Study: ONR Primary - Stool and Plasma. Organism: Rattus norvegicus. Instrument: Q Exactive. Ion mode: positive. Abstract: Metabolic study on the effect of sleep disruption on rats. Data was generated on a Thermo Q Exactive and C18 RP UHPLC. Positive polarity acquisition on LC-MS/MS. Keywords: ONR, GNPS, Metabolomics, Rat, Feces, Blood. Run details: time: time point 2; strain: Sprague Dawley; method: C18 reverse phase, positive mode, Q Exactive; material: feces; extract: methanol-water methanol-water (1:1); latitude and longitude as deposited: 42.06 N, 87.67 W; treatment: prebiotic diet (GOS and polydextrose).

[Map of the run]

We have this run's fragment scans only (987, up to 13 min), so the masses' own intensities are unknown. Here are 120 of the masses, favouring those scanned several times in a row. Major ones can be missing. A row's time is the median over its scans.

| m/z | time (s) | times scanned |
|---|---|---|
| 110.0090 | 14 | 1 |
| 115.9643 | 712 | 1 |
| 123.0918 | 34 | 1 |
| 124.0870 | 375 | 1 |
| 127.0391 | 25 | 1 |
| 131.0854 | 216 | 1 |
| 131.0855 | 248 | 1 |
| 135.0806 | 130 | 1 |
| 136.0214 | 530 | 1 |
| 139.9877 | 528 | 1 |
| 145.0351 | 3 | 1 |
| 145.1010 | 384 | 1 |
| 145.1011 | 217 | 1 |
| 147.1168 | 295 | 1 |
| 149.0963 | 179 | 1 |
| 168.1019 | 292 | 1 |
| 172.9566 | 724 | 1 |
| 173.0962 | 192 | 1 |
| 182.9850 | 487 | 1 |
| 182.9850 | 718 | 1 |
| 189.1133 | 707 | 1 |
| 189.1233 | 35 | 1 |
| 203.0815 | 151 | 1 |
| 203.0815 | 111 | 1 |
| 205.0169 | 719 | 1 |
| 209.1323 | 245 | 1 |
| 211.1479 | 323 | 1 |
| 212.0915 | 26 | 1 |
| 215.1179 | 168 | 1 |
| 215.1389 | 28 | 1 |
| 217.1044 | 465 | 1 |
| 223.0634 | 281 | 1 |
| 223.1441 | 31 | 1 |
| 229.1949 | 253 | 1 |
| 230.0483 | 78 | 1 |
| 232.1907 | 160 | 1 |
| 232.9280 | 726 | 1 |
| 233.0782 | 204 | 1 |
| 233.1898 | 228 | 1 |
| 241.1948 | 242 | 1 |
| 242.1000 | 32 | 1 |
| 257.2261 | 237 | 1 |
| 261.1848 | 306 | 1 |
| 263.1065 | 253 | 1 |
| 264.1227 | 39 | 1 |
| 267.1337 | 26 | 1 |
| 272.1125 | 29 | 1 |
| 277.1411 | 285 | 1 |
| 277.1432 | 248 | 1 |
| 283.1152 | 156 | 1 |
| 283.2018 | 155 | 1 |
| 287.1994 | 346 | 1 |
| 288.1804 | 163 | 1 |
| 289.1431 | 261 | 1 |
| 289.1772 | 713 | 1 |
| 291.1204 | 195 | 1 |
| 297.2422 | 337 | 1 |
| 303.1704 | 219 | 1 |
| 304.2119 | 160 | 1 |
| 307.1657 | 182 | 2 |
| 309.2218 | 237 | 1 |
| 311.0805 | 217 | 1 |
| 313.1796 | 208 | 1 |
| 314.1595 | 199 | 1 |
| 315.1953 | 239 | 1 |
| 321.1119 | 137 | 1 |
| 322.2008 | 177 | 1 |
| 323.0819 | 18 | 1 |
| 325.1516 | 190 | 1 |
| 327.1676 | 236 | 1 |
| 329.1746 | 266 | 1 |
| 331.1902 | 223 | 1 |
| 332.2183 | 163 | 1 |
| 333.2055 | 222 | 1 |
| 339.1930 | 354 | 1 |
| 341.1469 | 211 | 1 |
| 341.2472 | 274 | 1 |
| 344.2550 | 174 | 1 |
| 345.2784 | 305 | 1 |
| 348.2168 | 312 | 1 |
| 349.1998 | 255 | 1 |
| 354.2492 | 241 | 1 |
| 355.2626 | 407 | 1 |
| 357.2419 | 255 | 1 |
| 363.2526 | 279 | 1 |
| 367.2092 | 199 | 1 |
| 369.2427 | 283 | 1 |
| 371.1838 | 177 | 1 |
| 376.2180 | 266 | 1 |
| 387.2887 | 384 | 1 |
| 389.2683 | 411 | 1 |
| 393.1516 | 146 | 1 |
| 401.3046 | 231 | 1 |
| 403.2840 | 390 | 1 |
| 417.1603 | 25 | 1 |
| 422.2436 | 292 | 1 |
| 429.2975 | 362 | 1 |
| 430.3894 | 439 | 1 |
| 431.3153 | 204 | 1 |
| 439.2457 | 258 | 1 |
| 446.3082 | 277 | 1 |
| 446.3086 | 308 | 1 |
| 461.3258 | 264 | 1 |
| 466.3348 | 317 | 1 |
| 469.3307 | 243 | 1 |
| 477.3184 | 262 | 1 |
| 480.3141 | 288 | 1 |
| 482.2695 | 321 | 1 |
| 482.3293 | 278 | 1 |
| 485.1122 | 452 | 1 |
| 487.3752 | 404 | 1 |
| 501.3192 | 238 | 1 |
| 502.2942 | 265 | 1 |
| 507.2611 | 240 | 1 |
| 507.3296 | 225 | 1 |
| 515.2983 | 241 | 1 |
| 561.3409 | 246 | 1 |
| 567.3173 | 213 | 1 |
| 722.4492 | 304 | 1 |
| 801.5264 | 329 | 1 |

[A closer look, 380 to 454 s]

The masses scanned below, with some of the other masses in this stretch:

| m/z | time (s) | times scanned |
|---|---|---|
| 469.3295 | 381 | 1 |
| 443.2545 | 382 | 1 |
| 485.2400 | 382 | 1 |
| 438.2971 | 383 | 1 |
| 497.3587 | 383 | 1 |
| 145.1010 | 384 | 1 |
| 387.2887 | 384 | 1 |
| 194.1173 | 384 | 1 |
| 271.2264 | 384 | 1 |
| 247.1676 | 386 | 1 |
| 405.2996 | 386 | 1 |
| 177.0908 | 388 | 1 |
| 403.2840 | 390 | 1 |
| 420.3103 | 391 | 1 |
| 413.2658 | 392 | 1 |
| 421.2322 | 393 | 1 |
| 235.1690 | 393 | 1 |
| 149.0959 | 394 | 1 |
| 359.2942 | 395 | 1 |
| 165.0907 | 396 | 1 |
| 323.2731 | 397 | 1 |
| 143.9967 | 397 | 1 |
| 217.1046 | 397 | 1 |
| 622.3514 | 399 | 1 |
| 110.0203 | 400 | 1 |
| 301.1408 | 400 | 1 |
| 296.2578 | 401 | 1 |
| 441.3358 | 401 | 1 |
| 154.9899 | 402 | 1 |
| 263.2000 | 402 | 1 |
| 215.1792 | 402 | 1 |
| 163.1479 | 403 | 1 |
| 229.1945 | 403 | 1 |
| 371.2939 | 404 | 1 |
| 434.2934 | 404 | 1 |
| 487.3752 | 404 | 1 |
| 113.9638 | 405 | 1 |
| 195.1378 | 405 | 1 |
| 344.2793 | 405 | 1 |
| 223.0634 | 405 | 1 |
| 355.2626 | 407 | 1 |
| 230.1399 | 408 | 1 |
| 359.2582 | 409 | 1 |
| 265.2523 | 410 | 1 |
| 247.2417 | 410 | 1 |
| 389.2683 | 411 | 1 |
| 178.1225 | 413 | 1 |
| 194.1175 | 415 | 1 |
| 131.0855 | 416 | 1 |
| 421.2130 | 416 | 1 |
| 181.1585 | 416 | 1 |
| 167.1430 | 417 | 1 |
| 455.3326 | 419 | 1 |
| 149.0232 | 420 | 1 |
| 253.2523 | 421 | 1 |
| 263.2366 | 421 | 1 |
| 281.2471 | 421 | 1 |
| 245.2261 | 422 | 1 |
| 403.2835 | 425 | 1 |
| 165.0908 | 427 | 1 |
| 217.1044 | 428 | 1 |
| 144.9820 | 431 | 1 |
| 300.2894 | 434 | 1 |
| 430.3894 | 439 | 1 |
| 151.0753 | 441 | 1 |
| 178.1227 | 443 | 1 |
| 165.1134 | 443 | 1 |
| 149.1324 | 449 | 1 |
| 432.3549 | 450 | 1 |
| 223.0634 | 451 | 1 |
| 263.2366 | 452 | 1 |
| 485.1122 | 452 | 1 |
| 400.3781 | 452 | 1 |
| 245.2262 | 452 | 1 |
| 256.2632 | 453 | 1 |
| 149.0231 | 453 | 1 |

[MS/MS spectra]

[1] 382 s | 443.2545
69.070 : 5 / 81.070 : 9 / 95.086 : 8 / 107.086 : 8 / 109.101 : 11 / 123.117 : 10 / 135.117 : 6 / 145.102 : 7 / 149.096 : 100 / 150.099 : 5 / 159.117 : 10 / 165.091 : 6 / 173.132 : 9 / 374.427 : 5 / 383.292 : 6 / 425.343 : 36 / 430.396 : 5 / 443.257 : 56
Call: Small ions: 159.117 C12H15+, 149.096 C10H13O+, 123.117 C9H15+, 109.101 C8H13+, 81.070 C6H9+. No confident formula. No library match.

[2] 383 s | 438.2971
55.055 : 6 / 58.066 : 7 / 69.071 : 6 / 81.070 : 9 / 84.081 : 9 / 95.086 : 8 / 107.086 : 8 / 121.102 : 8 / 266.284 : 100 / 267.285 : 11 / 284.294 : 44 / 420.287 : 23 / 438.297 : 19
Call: Mass differences fit H2O to 420.287. Fragment formulas: 420.287 C21H43NO5P+, 266.284 C18H36N+. Likely the lipid LPE O-16:1 (C21H44NO6P, [M+H]+). Estimated probability 0.89.

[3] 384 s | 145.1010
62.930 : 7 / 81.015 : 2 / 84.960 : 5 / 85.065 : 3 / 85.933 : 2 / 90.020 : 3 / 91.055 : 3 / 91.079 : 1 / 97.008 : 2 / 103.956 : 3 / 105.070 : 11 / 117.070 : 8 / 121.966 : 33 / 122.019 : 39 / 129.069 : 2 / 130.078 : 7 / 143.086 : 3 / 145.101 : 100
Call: Mass differences fit C2H4 to 117.070. Ion formula C11H13+; adduct and structure open. Possibly formed in the source.

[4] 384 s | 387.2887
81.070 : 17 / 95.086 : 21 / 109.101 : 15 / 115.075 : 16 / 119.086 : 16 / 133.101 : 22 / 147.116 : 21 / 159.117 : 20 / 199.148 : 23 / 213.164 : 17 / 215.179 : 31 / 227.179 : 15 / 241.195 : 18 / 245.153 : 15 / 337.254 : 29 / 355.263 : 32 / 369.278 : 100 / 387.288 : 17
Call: Ion formula C25H39O3+; adduct and structure open. Estimated probability 1.00.

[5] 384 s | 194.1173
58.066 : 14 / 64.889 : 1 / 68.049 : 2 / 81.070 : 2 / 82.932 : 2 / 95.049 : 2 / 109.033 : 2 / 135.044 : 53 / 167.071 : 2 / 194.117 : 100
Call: Ion formula C11H16NO2+; adduct and structure open. Estimated probability 0.98.
Possible structures (probability):
  1,3-Benzodioxolylbutanamine, CCC(N)Cc1ccc2c(c1)OCO2 as [M+H]+ 10%
  3-methoxy-N-propylbenzamide, CCCNC(=O)c1cccc(OC)c1 as [M+H]+ 4%
  trimethyl-(2-oxo-2-phenoxyethyl)azanium, C[N+](C)(C)CC(=O)Oc1ccccc1 as [M]+ 3%
  none of these 83%

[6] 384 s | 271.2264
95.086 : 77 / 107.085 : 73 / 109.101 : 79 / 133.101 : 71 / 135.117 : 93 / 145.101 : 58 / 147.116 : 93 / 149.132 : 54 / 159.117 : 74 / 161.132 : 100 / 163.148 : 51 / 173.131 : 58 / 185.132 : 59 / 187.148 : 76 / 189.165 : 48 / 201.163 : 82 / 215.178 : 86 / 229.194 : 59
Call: Ion formula probably C16H31O3+. Estimated probability 0.55.
Possible structures for C16H30O3 [M+H]+ (probability):
  CC1(O)CCC2C(C)(C)C(O)CCC2(C)C1CCO 29%
  2-(6,6-dimethoxyhexylidene)-4,4-dimethylcyclohexan-1-ol, COC(CCCCC=C1CC(C)(C)CCC1O)OC 7%
  CC(CC(CO)CO)C1CCC2C(O)CCCC12C 4%
  none of these 60%

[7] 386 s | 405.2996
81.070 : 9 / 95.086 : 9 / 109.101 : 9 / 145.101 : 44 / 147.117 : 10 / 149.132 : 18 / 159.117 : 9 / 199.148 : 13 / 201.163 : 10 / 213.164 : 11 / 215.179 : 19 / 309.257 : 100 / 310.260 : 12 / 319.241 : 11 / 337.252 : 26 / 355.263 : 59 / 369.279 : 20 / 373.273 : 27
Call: Fragments: 355.263 C24H35O2+, 309.257 C23H33+, 145.101 C11H13+. methyl (3alpha)-3-hydroxy-12-oxocholan-24-oate, C25H40O4, [M+H]+, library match (level 2). SMILES COC(=O)CCC(C)C1CCC2C3CCC4CC(O)CCC4(C)C3CC(=O)C12C Isomers are not excluded.

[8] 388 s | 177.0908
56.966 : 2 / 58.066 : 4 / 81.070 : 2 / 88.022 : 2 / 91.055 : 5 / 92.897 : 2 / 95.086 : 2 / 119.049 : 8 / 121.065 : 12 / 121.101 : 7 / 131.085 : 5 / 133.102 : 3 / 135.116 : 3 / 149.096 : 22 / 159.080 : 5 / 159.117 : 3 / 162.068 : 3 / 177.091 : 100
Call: Ion formula C11H13O2+; adduct and structure open. Estimated probability 1.00.

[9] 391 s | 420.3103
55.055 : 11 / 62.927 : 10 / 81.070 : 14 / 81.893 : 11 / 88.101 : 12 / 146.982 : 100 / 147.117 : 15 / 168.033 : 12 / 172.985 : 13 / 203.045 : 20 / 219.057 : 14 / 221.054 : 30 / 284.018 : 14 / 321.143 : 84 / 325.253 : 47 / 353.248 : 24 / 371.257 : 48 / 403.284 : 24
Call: Mass differences fit NH3 to 403.284. Ion C25H42NO4+, likely [M+NH4]+ of C25H38O4; structure open. Some main peaks are unassigned, so the spectrum may be mixed.

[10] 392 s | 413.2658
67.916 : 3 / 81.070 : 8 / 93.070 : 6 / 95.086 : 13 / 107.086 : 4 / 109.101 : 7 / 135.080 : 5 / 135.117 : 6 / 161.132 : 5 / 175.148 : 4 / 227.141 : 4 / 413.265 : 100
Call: Fragment formulas: 135.117 C10H15+, 109.101 C8H13+, 95.086 C7H11+, 81.070 C6H9+. Ion formula probably C24H38NaO4+. Estimated probability 0.81.

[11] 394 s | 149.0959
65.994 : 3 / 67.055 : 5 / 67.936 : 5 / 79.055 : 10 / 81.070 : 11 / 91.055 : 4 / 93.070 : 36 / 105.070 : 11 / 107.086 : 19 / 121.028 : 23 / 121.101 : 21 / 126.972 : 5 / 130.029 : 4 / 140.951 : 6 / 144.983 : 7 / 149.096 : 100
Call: Ion formula C10H13O+; adduct and structure open. Estimated probability 1.00.

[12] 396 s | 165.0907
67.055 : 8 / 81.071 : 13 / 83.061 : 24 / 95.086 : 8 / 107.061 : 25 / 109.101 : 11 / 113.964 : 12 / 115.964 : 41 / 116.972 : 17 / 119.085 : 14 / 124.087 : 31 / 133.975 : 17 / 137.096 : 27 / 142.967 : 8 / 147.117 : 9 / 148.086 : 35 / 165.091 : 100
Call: Mass differences fit CO to 137.096, CH2O2 to 119.085. Ion C10H13O2+, likely [M+H]+ of C10H12O2; structure open.

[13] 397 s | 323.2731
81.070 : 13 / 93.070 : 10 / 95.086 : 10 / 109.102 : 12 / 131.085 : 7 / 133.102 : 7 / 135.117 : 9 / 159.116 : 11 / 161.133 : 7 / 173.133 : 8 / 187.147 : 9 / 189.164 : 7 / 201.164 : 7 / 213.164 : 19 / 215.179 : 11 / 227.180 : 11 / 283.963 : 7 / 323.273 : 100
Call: Ion formula probably C24H35+. Estimated probability 0.88.

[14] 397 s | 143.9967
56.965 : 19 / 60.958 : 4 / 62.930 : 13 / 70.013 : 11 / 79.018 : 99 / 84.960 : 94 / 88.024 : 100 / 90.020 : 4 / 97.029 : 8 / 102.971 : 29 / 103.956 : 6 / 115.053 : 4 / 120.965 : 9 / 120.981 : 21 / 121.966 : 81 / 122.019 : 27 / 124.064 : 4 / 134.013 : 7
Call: Small ions: 97.029 C5H5O2+, 79.018 C5H3O+. No confident formula. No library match.

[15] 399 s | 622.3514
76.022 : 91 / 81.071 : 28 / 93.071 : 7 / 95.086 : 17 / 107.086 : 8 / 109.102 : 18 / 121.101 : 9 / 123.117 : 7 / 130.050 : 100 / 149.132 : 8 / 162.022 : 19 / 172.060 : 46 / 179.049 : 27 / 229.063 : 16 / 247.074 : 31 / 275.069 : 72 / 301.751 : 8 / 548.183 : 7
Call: Fragments: 172.060 C7H10NO4+, 130.050 C5H8NO3+, 76.022 C2H6NS+. Ion C32H52N3O7S+, likely [M+H]+ of C32H51N3O7S; structure open. Estimated probability 0.77.
Possible structures for C32H51N3O7S [M+H]+ (probability):
  CC(=O)NC(CCC(=O)NC(CS)C(=O)NCC(=O)OCC=C(C)CCC=C(C)CCC=C(C)CCC=C(C)C)C(=O)O (in silico) 8%
  CC(=O)NC(CCC(=O)NC(CSCC=C(C)CCC=C(C)CCC=C(C)CCC=C(C)C)C(=O)NCC(=O)O)C(=O)O (in silico) 3%
  none of these 89%

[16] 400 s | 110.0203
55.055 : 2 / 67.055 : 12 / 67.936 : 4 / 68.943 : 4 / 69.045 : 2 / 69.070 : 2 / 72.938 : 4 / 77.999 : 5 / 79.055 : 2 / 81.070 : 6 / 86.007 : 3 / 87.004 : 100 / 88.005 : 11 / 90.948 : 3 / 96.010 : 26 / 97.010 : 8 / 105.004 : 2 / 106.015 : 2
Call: No confident formula. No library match.

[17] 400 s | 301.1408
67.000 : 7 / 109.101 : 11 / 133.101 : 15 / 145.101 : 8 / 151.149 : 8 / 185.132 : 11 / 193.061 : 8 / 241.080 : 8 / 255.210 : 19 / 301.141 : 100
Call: Ion formula C16H22NaO4+; adduct and structure open. A better scan would help confirm this. Estimated probability 0.95.
Possible structures for C16H22O4 [M+Na]+ (probability):
  Dibutyl phthalate, CCCCOC(=O)c1ccccc1C(=O)OCCCC 38%
  none of these 62%

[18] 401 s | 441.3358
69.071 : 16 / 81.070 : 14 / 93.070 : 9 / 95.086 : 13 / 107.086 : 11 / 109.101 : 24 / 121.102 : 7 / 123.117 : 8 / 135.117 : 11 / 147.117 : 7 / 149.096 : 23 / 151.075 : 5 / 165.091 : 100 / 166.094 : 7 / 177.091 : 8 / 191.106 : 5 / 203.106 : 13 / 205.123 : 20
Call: Assigned product ions: 165.091 C10H13O2+, 149.096 C10H13O+, 109.101 C8H13+. [M+H]+ of C29H44O3; a weak lead is 13'-hydroxy-alpha-tocotrienol, CC(=CCCC(C)=CCCC(C)=CCCC1(C)CCc2c(C)c(O)c(C)c(C)c2O1)CO or something close to it. Estimated probability 0.51.
Possible structures for C29H44O3 [M+H]+ (probability):
  13'-hydroxy-alpha-tocotrienol, CC(=CCCC(C)=CCCC(C)=CCCC1(C)CCc2c(C)c(O)c(C)c(C)c2O1)CO 34%
  Vatiquinone, CC(C)=CCCC(C)=CCCC(C)=CCCC(C)(O)CCC1=C(C)C(=O)C(C)=C(C)C1=O 6%
  none of these 60%

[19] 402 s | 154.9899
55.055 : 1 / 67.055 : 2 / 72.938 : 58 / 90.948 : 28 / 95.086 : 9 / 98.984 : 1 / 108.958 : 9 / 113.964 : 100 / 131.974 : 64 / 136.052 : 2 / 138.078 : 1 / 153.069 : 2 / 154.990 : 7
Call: Reads as inorganic or metal-containing ion. Estimated probability 0.80.

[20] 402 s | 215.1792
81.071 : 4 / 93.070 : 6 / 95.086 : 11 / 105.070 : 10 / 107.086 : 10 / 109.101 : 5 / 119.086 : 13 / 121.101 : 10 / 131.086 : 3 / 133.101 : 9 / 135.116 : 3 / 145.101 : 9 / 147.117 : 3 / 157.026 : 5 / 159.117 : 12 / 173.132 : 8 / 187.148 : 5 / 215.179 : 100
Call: Ion formula C16H23+; adduct and structure open. Estimated probability 1.00.

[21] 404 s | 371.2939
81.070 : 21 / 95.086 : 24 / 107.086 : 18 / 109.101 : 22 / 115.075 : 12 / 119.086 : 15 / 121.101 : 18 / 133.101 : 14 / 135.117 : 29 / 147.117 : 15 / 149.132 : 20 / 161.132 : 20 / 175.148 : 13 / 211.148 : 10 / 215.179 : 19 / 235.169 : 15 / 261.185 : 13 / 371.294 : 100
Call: [M+H-2H2O]+ of C25H42O4; probably Methyl Deoxycholate, COC(=O)CCC(C)C1CCC2C3CCC4CC(O)CCC4(C)C3CC(O)C12C or a near isomer. Estimated probability 0.84.
Possible structures (probability):
  Methyl Deoxycholate, COC(=O)CCC(C)C1CCC2C3CCC4CC(O)CCC4(C)C3CC(O)C12C as [M+H-2H2O]+ 24%
  COC(=O)CCC(C)C1CCC2C3C(O)CC4CC(O)CCC4(C)C3CCC12C as [M+H-2H2O]+ 6%
  COC(=O)CCC(C)C1CCC2C3CCC4C=CCCC4(C)C3CC(O)C12C as [M+H-H2O]+ 5%
  COC(=O)CCC(C)C1CCC2C3CCC4CC(O)CCC4(C)C3C(O)CC12C as [M+H-2H2O]+ 5%
  CC(CCC(=O)O)C1(C)CCC2C3C(O)CC4CC(O)CCC4(C)C3CCC21C as [M+H-2H2O]+ 3%
  none of these 57%

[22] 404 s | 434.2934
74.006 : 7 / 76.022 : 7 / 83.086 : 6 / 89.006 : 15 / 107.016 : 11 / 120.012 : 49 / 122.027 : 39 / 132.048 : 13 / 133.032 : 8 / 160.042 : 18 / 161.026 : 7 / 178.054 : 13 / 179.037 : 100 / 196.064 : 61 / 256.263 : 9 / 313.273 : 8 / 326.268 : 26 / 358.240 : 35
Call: [M+H]+ of C22H43NO5S; a weak lead is CCCCCCCCCCCCCCCC(=O)NC(CSCC(O)CO)C(=O)O or something close to it. Estimated probability 0.51. Class: Carboxylic acids and derivatives.

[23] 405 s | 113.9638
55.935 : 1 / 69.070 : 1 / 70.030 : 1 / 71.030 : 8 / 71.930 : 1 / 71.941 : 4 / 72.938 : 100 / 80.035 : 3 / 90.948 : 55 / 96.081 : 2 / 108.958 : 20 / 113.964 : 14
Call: Probably not a sample metabolite as such: iron adduct ion, FeC2H4NO+. Estimated probability 0.97.

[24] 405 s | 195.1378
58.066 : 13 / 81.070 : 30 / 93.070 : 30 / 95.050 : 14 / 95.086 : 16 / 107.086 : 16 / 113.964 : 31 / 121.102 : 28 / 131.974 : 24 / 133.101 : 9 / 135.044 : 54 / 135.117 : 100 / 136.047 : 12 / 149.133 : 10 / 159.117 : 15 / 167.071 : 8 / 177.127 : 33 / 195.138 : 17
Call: Ion C12H19O2+, likely [M+H]+ of C12H18O2; structure open. Estimated probability 0.93. Class: Lactones.

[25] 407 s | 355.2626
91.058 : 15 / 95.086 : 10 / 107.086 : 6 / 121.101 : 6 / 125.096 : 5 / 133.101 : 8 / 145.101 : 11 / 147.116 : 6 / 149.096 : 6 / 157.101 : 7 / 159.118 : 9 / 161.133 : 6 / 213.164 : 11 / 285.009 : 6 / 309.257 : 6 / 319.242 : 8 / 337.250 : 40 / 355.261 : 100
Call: Mass differences fit 2 H2O to 319.242, CH2O2 to 309.257. Small ions: 161.133 C12H17+, 157.101 C12H13+, 149.096 C10H13O+, 145.101 C11H13+, 121.101 C9H13+. No confident formula. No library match.

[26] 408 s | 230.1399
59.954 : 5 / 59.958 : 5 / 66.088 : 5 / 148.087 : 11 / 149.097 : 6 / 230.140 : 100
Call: Ion formula probably C12H16N5+. A better scan would help confirm this.

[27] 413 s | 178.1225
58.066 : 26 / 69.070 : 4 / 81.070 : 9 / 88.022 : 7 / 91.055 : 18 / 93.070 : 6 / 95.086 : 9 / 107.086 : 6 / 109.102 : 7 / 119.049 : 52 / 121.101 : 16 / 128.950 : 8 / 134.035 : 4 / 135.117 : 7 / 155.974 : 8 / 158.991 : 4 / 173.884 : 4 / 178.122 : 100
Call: Mass differences fit HNCO to 135.117, C3H9N to 119.049. Assigned ions: 119.049 C8H7O+, 58.066 C3H8N+. Ion C11H16NO+, likely [M]+ of C11H16NO; structure open. Estimated probability 0.85.
Possible structures for C11H16NO [M]+ (probability):
  (2-formylphenyl)methyl-trimethylazanium, C[N+](C)(C)Cc1ccccc1C=O 35%
  trimethyl(phenacyl)azanium, C[N+](C)(C)CC(=O)c1ccccc1 14%
  (3-formylphenyl)methyl-trimethylazanium, C[N+](C)(C)Cc1cccc(C=O)c1 12%
  (4-formylphenyl)methyl-trimethylazanium, C[N+](C)(C)Cc1ccc(C=O)cc1 10%
  none of these 29%

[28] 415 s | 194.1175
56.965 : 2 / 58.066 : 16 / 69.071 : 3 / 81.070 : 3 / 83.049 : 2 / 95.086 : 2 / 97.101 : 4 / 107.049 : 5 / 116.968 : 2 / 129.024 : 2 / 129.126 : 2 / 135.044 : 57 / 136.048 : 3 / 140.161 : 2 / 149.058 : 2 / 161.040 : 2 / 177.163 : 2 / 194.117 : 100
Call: Mass differences fit C3H9N to 135.044. [M]+ of C11H16NO2; best candidate, uncertain: (4-carboxyphenyl)methyl-trimethylazanium, C[N+](C)(C)Cc1ccc(C(=O)O)cc1. Estimated probability 0.55.
Possible structures for C11H16NO2 [M]+ (probability):
  (4-carboxyphenyl)methyl-trimethylazanium, C[N+](C)(C)Cc1ccc(C(=O)O)cc1 55%
  (3-carboxyphenyl)methyl-trimethylazanium, C[N+](C)(C)Cc1cccc(C(=O)O)c1 6%
  none of these 39%

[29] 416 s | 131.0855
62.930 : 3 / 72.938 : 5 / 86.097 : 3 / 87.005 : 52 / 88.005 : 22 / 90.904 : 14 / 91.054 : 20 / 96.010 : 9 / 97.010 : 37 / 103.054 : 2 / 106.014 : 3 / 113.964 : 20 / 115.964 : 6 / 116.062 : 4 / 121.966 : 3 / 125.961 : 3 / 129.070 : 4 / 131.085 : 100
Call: Ion formula probably C10H11+. Some main peaks are unassigned, so the spectrum may be mixed.

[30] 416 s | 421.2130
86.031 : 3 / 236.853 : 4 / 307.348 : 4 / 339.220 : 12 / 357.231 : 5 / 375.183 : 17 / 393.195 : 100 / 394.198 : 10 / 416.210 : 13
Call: Ranked ion formulas (unconfirmed): C22H30FN2O5+, score 0.83. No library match.

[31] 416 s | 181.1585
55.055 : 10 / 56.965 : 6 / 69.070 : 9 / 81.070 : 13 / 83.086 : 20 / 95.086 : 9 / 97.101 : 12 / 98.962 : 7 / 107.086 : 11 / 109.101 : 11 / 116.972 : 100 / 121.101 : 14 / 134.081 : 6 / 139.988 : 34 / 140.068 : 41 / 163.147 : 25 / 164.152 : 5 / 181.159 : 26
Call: Mass differences fit H2O to 163.147. Peaks explained: 163.147 C12H19+, 83.086 C6H11+. Ion formula C12H21O+; adduct and structure open. Some main peaks are unassigned, so the spectrum may be mixed.

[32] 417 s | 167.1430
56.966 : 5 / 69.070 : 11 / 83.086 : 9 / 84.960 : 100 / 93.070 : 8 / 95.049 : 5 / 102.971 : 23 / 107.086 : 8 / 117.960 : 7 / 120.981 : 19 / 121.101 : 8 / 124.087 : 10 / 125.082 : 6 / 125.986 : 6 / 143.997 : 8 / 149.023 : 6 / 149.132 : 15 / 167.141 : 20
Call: Mass differences fit H2O to 149.132. Ion formula C11H19O+; adduct and structure open. Some main peaks are unassigned, so the spectrum may be mixed.

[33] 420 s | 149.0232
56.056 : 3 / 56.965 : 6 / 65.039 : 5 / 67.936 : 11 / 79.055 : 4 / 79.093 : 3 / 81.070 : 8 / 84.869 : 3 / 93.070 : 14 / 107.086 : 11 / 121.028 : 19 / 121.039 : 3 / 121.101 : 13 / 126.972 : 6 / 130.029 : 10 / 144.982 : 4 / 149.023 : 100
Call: Mass differences fit CO to 121.028. Assigned product ions: 121.028 C7H5O2+, 65.039 C5H5+. Ion formula probably C8H5O3+.

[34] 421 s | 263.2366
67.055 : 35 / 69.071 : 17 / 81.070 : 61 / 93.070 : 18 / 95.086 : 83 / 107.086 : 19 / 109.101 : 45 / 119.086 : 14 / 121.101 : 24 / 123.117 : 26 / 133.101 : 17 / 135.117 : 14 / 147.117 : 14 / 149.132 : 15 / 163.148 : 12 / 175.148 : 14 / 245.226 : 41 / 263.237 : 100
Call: Mass differences fit H2O to 245.226. Ion formula C18H31O+; adduct and structure open. Estimated probability 1.00. Class: Fatty Acyls.

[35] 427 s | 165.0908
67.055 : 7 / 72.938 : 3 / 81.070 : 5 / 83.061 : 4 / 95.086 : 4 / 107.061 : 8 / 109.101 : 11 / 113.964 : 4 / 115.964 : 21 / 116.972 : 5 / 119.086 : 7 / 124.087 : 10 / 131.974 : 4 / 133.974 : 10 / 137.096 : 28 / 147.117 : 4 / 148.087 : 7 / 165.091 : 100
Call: Mass differences fit CO to 137.096, CH2O2 to 119.086. Fragment formulas: 137.096 C9H13O+, 109.101 C8H13+. Ion C10H13O2+, likely [M+H]+ of C10H12O2; structure open.

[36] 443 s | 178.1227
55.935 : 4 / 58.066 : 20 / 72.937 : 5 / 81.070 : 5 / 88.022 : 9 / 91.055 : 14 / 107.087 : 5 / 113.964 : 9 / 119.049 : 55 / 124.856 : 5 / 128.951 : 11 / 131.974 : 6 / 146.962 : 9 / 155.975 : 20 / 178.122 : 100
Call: Ion formula C11H16NO+; adduct and structure open. Estimated probability 1.00.
Possible structures for C11H16NO [M]+ (probability):
  (2-formylphenyl)methyl-trimethylazanium, C[N+](C)(C)Cc1ccccc1C=O 28%
  trimethyl(phenacyl)azanium, C[N+](C)(C)CC(=O)c1ccccc1 17%
  (3-formylphenyl)methyl-trimethylazanium, C[N+](C)(C)Cc1cccc(C=O)c1 11%
  (4-formylphenyl)methyl-trimethylazanium, C[N+](C)(C)Cc1ccc(C=O)cc1 7%
  none of these 37%

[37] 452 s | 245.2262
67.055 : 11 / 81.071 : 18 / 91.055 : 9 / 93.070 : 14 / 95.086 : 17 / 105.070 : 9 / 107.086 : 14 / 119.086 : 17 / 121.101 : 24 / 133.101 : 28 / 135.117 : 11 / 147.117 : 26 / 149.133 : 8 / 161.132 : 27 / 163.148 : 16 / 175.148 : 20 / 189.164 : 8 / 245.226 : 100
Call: Assigned ions: 175.148 C13H19+, 161.132 C12H17+, 147.117 C11H15+, 133.101 C10H13+, 121.101 C9H13+, 81.071 C6H9+. Ion formula C18H29+; adduct and structure open. Estimated probability 1.00.

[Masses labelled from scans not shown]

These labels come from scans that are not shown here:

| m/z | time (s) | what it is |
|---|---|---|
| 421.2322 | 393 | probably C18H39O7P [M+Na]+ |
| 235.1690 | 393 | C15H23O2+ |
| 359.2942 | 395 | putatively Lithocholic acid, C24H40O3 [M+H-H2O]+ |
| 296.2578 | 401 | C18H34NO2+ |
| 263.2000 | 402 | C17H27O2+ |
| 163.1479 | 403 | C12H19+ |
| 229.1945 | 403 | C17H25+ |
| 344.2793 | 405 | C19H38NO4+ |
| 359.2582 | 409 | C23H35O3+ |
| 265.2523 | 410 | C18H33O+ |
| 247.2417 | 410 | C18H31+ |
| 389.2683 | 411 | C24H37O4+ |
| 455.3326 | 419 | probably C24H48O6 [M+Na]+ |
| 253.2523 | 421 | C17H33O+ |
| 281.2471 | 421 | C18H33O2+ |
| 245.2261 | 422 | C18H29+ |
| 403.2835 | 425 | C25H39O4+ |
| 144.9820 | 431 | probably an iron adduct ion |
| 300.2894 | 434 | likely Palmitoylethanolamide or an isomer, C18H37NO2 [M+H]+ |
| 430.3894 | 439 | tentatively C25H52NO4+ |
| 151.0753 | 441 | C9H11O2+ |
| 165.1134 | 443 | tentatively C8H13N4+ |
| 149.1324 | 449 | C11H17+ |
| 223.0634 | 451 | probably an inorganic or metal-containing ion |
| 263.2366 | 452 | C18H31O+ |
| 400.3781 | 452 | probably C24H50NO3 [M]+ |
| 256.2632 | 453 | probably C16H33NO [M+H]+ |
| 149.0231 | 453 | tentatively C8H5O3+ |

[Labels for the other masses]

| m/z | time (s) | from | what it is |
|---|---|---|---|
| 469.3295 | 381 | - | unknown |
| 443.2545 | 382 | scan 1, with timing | probably [M+K]+ of the molecule that gives 405.2996 (C25H40O4) |
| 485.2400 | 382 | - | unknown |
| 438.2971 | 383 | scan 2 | likely LPE O-16:1, C21H44NO6P [M+H]+ |
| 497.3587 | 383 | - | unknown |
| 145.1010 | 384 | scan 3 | probably C11H13+ |
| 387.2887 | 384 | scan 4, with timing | probably [M+H-H2O]+ of the molecule that gives 405.2996 (C25H40O4) |
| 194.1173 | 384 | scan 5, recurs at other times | C11H16NO2+ (perhaps background, or a peak's tail) |
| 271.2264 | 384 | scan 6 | tentatively C16H31O3+ |
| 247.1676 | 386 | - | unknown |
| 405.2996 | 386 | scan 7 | putatively methyl (3alpha)-3-hydroxy-12-oxocholan-24-oate, C25H40O4 [M+H]+ |
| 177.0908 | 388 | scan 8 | C11H13O2+ |
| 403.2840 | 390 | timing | probably [M+H]+ of the molecule that gives 420.3103 (C25H38O4) |
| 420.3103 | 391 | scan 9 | probably C25H38O4 [M+NH4]+ (the spectrum may be mixed) |
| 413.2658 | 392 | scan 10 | tentatively C24H38NaO4+ |
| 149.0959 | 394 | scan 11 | C10H13O+ |
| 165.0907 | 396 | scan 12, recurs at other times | probably C10H12O2 [M+H]+ (perhaps background, or a peak's tail) |
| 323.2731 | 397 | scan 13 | tentatively C24H35+ |
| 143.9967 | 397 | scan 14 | unknown |
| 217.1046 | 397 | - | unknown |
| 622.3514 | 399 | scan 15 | probably C32H51N3O7S [M+H]+ |
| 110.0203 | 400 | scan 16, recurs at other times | unknown (perhaps background, or a peak's tail) |
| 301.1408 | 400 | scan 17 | probably C16H22NaO4+ |
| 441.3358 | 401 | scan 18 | tentatively 13'-hydroxy-alpha-tocotrienol or an isomer, C29H44O3 [M+H]+ |
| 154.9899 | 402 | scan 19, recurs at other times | probably an inorganic or metal-containing ion (perhaps background, or a peak's tail) |
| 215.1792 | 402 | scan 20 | C16H23+ |
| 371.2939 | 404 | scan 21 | likely Methyl Deoxycholate or an isomer, C25H42O4 [M+H-2H2O]+ |
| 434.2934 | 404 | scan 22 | tentatively CCCCCCCCCCCCCCCC(=O)NC(CSCC(O)CO)C(=O)O or an isomer, C22H43NO5S [M+H]+ |
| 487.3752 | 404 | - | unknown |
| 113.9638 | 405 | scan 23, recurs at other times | probably an iron adduct ion (perhaps background, or a peak's tail) |
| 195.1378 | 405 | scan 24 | probably C12H18O2 [M+H]+ |
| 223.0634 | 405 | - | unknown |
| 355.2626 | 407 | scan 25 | unknown |
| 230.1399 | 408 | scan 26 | tentatively C12H16N5+ |
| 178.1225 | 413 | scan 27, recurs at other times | probably C11H16NO [M]+ (perhaps background, or a peak's tail) |
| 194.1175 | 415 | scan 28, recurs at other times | tentatively (4-carboxyphenyl)methyl-trimethylazanium, C11H16NO2 [M]+, usually a lab contaminant (perhaps background, or a peak's tail) |
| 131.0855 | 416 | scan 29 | tentatively C10H11+ (the spectrum may be mixed) |
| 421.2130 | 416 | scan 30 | unknown |
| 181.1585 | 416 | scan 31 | probably C12H21O+ (the spectrum may be mixed) |
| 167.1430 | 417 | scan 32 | probably C11H19O+ (the spectrum may be mixed) |
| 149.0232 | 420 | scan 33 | tentatively C8H5O3+ |
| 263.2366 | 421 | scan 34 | C18H31O+ |
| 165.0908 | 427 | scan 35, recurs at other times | probably C10H12O2 [M+H]+ (perhaps background, or a peak's tail) |
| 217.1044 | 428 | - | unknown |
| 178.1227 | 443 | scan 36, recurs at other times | C11H16NO+ (perhaps background, or a peak's tail) |
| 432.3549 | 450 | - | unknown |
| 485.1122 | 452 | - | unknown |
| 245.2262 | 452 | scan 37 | C18H29+ |

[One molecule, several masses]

- At 386 s, 3 masses probably come from one molecule, putatively methyl (3alpha)-3-hydroxy-12-oxocholan-24-oate (C25H40O4): 405.2996 [M+H]+, 443.2545 [M+K]+ and 387.2887 [M+H-H2O]+.
- At 391 s, 2 masses probably come from one molecule, C25H38O4: 420.3103 [M+NH4]+ and 403.2840 [M+H]+.